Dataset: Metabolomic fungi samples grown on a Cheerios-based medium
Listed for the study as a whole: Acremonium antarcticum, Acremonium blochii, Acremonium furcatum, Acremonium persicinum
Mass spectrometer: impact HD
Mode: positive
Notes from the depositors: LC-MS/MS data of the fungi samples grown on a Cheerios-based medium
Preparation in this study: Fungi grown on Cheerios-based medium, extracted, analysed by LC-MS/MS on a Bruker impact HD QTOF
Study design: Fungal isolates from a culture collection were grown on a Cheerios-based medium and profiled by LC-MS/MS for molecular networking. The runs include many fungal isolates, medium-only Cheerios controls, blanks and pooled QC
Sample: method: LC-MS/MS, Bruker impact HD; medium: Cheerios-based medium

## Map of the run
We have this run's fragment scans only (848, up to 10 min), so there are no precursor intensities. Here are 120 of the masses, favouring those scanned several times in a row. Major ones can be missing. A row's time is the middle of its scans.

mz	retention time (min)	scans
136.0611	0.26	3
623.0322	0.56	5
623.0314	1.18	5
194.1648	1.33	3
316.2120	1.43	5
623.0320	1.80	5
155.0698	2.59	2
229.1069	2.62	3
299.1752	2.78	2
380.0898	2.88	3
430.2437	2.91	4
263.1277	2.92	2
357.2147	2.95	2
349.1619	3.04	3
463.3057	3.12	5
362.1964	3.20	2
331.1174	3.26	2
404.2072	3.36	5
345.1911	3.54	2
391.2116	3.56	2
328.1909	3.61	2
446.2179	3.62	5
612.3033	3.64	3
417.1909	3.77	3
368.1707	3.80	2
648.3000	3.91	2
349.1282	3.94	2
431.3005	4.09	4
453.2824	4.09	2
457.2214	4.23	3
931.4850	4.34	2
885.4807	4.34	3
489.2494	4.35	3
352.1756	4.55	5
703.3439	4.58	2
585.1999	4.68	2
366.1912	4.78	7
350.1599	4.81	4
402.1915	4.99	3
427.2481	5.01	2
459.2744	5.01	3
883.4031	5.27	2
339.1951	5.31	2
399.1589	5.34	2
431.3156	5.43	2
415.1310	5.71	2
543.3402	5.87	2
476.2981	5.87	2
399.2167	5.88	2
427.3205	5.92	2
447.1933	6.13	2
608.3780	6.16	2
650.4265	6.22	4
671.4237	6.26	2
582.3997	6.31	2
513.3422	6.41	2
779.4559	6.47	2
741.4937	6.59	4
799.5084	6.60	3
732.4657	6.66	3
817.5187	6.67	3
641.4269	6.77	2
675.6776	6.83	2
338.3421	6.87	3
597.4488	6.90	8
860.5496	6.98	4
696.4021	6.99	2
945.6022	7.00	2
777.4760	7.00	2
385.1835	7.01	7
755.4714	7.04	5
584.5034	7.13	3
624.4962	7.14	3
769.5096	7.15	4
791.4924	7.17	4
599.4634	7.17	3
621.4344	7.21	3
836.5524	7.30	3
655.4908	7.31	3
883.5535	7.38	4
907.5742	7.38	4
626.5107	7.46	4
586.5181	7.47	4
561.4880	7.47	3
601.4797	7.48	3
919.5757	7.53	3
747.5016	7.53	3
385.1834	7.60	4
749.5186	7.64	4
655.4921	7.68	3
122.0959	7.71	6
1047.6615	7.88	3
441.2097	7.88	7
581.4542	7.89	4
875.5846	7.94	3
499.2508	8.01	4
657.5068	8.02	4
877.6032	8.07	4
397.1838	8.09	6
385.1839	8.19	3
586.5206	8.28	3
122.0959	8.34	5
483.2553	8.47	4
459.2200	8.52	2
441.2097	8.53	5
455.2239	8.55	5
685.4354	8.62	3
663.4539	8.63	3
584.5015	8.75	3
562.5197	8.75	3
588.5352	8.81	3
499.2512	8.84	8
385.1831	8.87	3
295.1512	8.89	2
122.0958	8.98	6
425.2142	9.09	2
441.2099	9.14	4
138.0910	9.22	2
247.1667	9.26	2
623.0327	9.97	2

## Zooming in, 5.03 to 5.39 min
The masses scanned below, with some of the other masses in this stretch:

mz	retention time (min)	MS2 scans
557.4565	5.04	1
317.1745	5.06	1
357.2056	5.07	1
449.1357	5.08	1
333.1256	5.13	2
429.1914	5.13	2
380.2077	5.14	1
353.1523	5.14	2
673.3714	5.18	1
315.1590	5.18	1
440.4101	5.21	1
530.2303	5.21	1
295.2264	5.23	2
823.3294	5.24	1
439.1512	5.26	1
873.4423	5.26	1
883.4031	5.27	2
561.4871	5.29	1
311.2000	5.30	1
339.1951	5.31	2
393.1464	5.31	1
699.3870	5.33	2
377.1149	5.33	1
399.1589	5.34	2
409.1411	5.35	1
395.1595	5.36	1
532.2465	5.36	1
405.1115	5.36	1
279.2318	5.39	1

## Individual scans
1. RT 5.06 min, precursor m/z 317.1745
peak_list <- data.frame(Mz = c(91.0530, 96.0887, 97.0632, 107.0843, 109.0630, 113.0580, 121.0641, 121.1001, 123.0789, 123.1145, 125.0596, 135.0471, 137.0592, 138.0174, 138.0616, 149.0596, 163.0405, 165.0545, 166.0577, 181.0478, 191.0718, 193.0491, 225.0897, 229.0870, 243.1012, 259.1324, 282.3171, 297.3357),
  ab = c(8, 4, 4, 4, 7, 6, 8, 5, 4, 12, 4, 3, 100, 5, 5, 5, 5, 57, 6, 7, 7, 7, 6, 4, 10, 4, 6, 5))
Tentative composition C19H25O4+. This spectrum alone may not be enough to confirm it. Estimated probability 0.65.
Assigned peaks:
91.0530 = C7H7+
121.0641 = C8H9O+
121.1001 = C9H13+
125.0596 = C7H9O2+
137.0592 = C8H9O2+
149.0596 = C9H9O2+
165.0545 = C9H9O3+
181.0478 = C9H9O4+
193.0491 = C10H9O4+
243.1012 = C15H15O3+ (loss of C4H10O)

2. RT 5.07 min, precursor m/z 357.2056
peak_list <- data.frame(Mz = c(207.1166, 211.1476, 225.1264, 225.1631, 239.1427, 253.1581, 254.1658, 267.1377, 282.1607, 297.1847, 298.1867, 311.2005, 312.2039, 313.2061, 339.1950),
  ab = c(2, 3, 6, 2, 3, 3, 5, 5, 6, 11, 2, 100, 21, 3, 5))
Ion formula C22H29O4+; adduct and structure open. Estimated probability 0.99.
Assigned peaks:
225.1264 = C16H17O+
267.1377 = C18H19O2+ (loss of C4H10O2)
297.1847 = C20H25O2+ (loss of C2H4O2)
311.2005 = C21H27O2+ (loss of CH2O2)
339.1950 = C22H27O3+ (loss of H2O)

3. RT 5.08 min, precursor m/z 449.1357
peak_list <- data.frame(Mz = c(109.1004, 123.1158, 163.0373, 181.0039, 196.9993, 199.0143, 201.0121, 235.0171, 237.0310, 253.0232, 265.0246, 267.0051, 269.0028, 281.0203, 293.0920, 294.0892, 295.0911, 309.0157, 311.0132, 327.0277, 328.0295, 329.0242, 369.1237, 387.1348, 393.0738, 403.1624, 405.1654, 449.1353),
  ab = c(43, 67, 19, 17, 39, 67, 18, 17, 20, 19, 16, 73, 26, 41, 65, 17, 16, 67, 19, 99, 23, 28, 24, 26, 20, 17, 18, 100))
By mass alone: 123.1158 C9H15+, 109.1004 C8H13+. No confident formula. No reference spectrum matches.

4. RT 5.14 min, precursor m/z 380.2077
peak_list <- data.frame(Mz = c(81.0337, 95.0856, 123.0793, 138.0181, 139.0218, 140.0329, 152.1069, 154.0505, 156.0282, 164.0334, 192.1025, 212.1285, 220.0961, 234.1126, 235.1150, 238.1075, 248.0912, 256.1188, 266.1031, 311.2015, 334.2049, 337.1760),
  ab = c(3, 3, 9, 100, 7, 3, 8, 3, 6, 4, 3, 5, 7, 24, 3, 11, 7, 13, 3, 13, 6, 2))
Ion C20H30NO6+, likely [M+H]+ of C20H29NO6; structure open. Estimated probability 0.95.
Assigned peaks:
123.0793 = C8H11O+
138.0181 = C6H4NO3+
152.1069 = C9H14NO+
156.0282 = C6H6NO4+
164.0334 = C8H6NO3+
220.0961 = C12H14NO3+
234.1126 = C13H16NO3+
238.1075 = C12H16NO4+
248.0912 = C13H14NO4+
Chance of each structure for C20H29NO6 [M+H]+:
Homoharzianic acid, CCCC=CC=CC(O)=C1C(=O)C(CC(O)(C(=O)O)C(C)CC)N(C)C1=O 0.23
none of these 0.77

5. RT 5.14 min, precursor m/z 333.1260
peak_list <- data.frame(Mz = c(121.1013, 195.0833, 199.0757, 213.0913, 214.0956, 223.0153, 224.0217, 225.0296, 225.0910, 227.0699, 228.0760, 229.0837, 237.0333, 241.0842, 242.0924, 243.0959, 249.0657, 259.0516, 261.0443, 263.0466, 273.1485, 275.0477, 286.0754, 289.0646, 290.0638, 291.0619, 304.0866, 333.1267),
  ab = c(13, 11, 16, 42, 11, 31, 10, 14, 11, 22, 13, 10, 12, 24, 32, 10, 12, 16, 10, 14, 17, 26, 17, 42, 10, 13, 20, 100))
By mass alone: 121.1013 C9H13+. No confident formula. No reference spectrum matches.

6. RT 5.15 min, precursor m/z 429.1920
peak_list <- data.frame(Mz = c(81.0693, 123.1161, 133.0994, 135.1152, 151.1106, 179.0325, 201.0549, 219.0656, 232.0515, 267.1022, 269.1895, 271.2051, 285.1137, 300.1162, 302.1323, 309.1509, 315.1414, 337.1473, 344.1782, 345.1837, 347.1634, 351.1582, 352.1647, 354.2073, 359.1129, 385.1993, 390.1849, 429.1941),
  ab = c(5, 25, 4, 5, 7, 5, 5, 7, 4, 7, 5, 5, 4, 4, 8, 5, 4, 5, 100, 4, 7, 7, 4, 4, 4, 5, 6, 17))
By mass alone: 123.1161 C9H15+, 81.0693 C6H9+. No confident formula. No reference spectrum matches.

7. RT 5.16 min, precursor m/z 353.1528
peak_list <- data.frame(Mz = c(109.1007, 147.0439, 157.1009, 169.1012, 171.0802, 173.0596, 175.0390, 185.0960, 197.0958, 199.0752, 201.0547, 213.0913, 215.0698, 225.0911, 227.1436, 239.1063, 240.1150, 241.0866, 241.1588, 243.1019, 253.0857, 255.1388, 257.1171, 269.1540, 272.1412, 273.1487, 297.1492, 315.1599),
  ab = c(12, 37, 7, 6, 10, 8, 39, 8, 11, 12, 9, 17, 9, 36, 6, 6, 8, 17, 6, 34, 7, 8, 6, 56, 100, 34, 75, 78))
By mass alone: 169.1012 C13H13+, 157.1009 C12H13+, 109.1007 C8H13+. No confident formula. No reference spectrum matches.

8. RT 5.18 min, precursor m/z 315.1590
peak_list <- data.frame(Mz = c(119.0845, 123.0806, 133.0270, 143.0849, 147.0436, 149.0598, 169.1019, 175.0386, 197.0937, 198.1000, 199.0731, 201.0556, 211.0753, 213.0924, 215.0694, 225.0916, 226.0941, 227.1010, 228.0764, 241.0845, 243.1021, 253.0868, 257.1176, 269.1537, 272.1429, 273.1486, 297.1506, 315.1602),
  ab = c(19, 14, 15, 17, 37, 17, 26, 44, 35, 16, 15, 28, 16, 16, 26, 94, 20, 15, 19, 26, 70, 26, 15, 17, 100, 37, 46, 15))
Precursor loses CH2O2 to 269.1537. By mass alone: 143.0849 C11H11+, 123.0806 C8H11O+, 119.0845 C9H11+. No confident formula. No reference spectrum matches.

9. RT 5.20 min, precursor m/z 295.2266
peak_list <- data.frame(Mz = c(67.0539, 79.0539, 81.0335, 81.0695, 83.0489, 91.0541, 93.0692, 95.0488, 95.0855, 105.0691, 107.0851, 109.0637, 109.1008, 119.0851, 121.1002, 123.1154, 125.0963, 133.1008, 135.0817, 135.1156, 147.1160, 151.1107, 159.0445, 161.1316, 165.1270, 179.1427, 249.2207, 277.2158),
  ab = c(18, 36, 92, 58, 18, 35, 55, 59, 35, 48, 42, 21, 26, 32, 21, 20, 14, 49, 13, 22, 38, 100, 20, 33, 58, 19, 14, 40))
Likely the lipid FA 18:3;O (C18H30O3, [M+H]+). Estimated probability 0.70.
Assigned peaks:
67.0539 = C5H7+
79.0539 = C6H7+
81.0335 = C5H5O+
81.0695 = C6H9+
83.0489 = C5H7O+
91.0541 = C7H7+
93.0692 = C7H9+
95.0488 = C6H7O+
95.0855 = C7H11+
105.0691 = C8H9+
107.0851 = C8H11+
109.0637 = C7H9O+
109.1008 = C8H13+
119.0851 = C9H11+
121.1002 = C9H13+
123.1154 = C9H15+
125.0963 = C8H13O+
133.1008 = C10H13+
135.1156 = C10H15+
147.1160 = C11H15+
151.1107 = C10H15O+
161.1316 = C12H17+
165.1270 = C11H17O+
179.1427 = C12H19O+
249.2207 = C17H29O+ (loss of CH2O2)
277.2158 = C18H29O2+ (loss of H2O)

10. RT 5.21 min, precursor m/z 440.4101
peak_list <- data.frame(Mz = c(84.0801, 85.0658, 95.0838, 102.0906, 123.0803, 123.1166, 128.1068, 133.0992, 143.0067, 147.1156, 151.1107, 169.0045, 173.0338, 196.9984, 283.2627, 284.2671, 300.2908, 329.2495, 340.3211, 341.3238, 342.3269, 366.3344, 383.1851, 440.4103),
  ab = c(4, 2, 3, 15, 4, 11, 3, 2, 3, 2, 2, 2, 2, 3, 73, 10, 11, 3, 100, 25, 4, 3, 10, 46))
Ion C27H54NO3+, likely [M+H]+ of C27H53NO3; structure open. Estimated probability 0.92.
Assigned peaks:
84.0801 = C5H10N+
102.0906 = C5H12NO+
123.1166 = C9H15+
283.2627 = C18H35O2+
340.3211 = C21H42NO2+
440.4103 = C27H54NO3+ (precursor)
Chance of each structure for C27H53NO3 [M+H]+:
CCCCCCCCCCCCCCCC(=O)OCCN1C(C)(C)CC(O)CC1(C)C (in silico) 0.20
none of these 0.80

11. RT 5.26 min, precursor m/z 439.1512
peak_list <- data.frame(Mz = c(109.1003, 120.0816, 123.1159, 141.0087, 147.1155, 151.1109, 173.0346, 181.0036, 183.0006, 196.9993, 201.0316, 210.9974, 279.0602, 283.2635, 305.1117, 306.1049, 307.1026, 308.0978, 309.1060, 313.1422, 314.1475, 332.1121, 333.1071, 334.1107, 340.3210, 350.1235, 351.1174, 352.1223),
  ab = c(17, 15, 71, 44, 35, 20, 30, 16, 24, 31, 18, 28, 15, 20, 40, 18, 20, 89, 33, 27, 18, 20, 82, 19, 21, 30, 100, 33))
By mass alone: 147.1155 C11H15+, 123.1159 C9H15+, 109.1003 C8H13+. No confident formula. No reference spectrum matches.

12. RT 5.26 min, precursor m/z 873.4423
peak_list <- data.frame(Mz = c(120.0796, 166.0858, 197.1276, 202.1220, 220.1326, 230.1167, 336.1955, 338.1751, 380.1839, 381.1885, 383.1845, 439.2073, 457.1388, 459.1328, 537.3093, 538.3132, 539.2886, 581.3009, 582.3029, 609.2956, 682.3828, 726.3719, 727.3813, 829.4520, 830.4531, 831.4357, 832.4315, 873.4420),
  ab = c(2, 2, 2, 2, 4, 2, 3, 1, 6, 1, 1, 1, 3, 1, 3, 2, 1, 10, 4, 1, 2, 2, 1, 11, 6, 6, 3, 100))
Precursor loses CO2 to 829.4520, C6H10O4 to 727.3813. By mass alone: 120.0796 C8H10N+. No confident formula. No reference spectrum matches.

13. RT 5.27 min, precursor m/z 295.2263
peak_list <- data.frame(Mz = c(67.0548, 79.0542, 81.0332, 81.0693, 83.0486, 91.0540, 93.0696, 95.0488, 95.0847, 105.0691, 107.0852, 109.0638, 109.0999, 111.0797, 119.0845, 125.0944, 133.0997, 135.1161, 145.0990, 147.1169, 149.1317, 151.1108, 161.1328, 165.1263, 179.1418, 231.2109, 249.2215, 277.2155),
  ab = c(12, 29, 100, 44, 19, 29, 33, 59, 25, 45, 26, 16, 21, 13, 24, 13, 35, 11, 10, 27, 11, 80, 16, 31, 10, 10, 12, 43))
Likely the lipid FA 18:3;O (C18H30O3, [M+H]+). Estimated probability 0.70.
Assigned peaks:
67.0548 = C5H7+
79.0542 = C6H7+
81.0332 = C5H5O+
81.0693 = C6H9+
83.0486 = C5H7O+
91.0540 = C7H7+
93.0696 = C7H9+
95.0488 = C6H7O+
95.0847 = C7H11+
105.0691 = C8H9+
107.0852 = C8H11+
109.0638 = C7H9O+
109.0999 = C8H13+
111.0797 = C7H11O+
119.0845 = C9H11+
133.0997 = C10H13+
135.1161 = C10H15+
147.1169 = C11H15+
149.1317 = C11H17+
151.1108 = C10H15O+
161.1328 = C12H17+
165.1263 = C11H17O+
179.1418 = C12H19O+
249.2215 = C17H29O+ (loss of CH2O2)
277.2155 = C18H29O2+ (loss of H2O)

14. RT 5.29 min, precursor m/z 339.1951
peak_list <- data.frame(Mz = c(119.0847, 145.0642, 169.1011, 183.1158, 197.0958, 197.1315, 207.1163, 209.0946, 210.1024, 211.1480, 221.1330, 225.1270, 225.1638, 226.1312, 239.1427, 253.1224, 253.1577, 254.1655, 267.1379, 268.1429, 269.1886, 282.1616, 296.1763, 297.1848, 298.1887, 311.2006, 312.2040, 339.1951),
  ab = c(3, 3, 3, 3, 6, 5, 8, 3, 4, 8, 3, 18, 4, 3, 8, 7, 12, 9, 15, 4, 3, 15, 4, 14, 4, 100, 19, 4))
Tentative composition C22H27O3+. Estimated probability 0.81.
Assigned peaks:
197.0958 = C14H13O+
197.1315 = C15H17+
207.1163 = C16H15+
211.1480 = C16H19+
225.1270 = C16H17O+
239.1427 = C17H19O+
253.1224 = C17H17O2+ (loss of C5H10O)
253.1577 = C18H21O+ (loss of C4H6O2)
267.1379 = C18H19O2+ (loss of C4H8O)
282.1616 = C19H22O2+•
297.1848 = C20H25O2+ (loss of C2H2O)
311.2006 = C21H27O2+ (loss of CO)
339.1951 = C22H27O3+ (precursor)

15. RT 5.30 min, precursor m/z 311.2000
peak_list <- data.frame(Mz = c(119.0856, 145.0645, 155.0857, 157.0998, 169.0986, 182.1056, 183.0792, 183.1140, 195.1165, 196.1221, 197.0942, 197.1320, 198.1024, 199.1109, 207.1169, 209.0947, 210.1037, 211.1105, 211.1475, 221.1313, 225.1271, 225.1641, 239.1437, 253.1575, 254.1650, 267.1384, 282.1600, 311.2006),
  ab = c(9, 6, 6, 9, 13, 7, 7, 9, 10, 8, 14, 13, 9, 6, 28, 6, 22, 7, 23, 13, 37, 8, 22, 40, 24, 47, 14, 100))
Tentative composition C21H27O2+. Estimated probability 0.86.
Assigned peaks:
119.0856 = C9H11+
145.0645 = C10H9O+
155.0857 = C12H11+
157.0998 = C12H13+
183.0792 = C13H11O+
195.1165 = C15H15+
197.1320 = C15H17+
198.1024 = C14H14O+•
199.1109 = C14H15O+
207.1169 = C16H15+
209.0947 = C15H13O+
210.1037 = C15H14O+•
211.1105 = C15H15O+
211.1475 = C16H19+
221.1313 = C17H17+ (loss of C4H10O2)
225.1271 = C16H17O+ (loss of C5H10O)
253.1575 = C18H21O+ (loss of C3H6O)
254.1650 = C18H22O+•
282.1600 = C19H22O2+•
311.2006 = C21H27O2+ (precursor)
Chance of each structure for C21H26O2 [M+H]+:
Altrenogest, C=CCC1(O)CCC2C3CCC4=CC(=O)CCC4=C3C=CC21C 0.35
COc1cc2c(C)c3c(cc2cc1C(C)C)C(C)(C)C(=O)CC3 0.03
none of these 0.62

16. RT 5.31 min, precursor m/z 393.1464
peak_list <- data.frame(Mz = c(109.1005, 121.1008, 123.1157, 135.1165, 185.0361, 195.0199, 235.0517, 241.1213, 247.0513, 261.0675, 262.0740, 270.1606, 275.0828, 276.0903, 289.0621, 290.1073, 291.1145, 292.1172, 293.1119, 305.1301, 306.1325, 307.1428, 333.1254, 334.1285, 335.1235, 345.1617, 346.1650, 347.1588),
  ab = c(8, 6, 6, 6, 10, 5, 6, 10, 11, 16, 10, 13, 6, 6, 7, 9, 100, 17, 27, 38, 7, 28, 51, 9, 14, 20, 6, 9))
By mass alone: 135.1165 C10H15+, 123.1157 C9H15+, 121.1008 C9H13+, 109.1005 C8H13+. No confident formula. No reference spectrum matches.

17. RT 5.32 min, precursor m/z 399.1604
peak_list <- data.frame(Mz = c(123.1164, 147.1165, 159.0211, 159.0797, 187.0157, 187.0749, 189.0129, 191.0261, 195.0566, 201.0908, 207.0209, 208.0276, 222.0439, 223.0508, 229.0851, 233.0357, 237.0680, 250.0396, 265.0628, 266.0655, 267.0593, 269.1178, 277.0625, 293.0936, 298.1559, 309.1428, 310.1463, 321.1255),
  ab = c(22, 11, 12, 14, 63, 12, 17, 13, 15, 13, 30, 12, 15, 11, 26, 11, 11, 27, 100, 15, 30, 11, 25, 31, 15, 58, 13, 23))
Likely metal adduct ion. Estimated probability 0.63.

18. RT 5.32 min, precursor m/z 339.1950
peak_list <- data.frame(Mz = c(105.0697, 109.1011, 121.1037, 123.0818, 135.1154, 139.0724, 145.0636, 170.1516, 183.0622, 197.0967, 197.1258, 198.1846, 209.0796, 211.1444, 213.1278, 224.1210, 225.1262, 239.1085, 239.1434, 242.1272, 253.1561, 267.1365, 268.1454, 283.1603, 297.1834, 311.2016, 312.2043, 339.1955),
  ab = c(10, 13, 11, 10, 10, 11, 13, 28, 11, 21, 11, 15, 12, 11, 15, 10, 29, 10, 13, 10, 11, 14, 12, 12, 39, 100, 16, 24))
Tentative composition C22H27O3+.

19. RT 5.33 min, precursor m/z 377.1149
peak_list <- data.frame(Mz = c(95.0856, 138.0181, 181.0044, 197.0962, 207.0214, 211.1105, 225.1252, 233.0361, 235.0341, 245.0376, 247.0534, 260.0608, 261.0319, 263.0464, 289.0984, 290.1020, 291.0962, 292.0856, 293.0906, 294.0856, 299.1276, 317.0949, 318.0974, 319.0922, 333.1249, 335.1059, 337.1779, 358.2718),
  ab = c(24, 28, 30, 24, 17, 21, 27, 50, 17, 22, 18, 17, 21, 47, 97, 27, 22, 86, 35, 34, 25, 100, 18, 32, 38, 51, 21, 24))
Precursor loses CO2 to 333.1249. By mass alone: 95.0856 C7H11+. No confident formula. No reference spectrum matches.

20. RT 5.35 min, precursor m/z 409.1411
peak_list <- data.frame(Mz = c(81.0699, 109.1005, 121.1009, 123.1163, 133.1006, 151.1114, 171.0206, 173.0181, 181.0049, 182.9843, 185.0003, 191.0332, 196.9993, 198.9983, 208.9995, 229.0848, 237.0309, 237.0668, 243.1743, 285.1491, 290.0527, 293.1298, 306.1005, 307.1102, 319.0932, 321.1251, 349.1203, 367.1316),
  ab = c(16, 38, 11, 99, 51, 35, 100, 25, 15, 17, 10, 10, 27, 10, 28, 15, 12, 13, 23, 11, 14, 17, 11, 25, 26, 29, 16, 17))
Tentative composition C21H26ClO6+. Estimated probability 0.52.
Assigned peaks:
81.0699 = C6H9+
109.1005 = C8H13+
121.1009 = C9H13+
123.1163 = C9H15+
133.1006 = C10H13+
151.1114 = C10H15O+
171.0206 = C8H8ClO2+
181.0049 = C9H6ClO2+
182.9843 = C8H4ClO3+
191.0332 = C10H7O4+
196.9993 = C9H6ClO3+
208.9995 = C10H6ClO3+
229.0848 = C14H13O3+
237.0309 = C12H10ClO3+
237.0668 = C13H14ClO2+
243.1743 = C17H23O+
290.0527 = C12H15ClO6+•
293.1298 = C17H22ClO2+
306.1005 = C17H19ClO3+•
319.0932 = C14H20ClO6+ (loss of C7H6)
321.1251 = C18H22ClO3+ (loss of C3H4O3)
349.1203 = C19H22ClO4+ (loss of C2H4O2)
Chance of each structure for C21H25ClO6 [M+H]+:
Isochromophilone VII, CCC(C)C=C(C)C=CC1=CC2=C(Cl)C(=O)C(C)(OC(C)=O)C(=O)C2(O)CO1 0.10
none of these 0.90

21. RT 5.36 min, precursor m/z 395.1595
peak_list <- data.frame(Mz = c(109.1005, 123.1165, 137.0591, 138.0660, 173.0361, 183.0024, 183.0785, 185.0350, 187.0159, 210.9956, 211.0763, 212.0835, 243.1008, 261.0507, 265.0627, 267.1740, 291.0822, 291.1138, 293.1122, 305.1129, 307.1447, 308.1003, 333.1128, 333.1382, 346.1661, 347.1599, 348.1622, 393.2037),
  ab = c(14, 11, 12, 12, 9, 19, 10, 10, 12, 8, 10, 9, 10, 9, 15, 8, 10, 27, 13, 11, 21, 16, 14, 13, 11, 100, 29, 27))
By mass alone: 123.1165 C9H15+, 109.1005 C8H13+. No confident formula. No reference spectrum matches.

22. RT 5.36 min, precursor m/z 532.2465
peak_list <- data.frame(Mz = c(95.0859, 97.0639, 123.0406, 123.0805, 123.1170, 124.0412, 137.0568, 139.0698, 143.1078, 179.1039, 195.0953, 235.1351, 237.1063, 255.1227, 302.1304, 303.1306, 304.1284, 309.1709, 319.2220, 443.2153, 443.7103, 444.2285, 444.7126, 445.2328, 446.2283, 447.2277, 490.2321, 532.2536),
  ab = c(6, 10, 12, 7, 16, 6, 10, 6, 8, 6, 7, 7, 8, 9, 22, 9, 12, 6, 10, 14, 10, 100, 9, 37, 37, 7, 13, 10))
By mass alone: 123.1170 C9H15+, 123.0805 C8H11O+, 95.0859 C7H11+. No confident formula. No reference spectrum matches.

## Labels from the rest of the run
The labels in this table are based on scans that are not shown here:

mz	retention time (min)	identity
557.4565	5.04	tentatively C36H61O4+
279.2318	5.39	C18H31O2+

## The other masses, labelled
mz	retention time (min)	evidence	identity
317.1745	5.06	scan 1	tentatively C19H25O4+
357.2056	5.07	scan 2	C22H29O4+
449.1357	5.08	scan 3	unknown
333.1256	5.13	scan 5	unknown
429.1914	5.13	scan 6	unknown
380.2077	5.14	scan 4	probably C20H29NO6 [M+H]+
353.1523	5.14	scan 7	unknown
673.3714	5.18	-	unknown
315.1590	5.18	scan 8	unknown
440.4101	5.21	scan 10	probably C27H53NO3 [M+H]+
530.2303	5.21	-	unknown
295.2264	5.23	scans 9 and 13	likely FA 18:3;O, C18H30O3 [M+H]+
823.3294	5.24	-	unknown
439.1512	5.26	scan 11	unknown
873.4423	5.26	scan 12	unknown
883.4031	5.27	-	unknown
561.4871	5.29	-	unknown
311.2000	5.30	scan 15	tentatively C21H27O2+
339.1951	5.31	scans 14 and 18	tentatively C22H27O3+
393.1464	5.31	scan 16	unknown
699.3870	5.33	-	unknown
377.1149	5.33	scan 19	unknown
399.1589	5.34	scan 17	probably a metal adduct ion
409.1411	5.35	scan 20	tentatively C21H26ClO6+
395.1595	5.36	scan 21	unknown
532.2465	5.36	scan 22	unknown
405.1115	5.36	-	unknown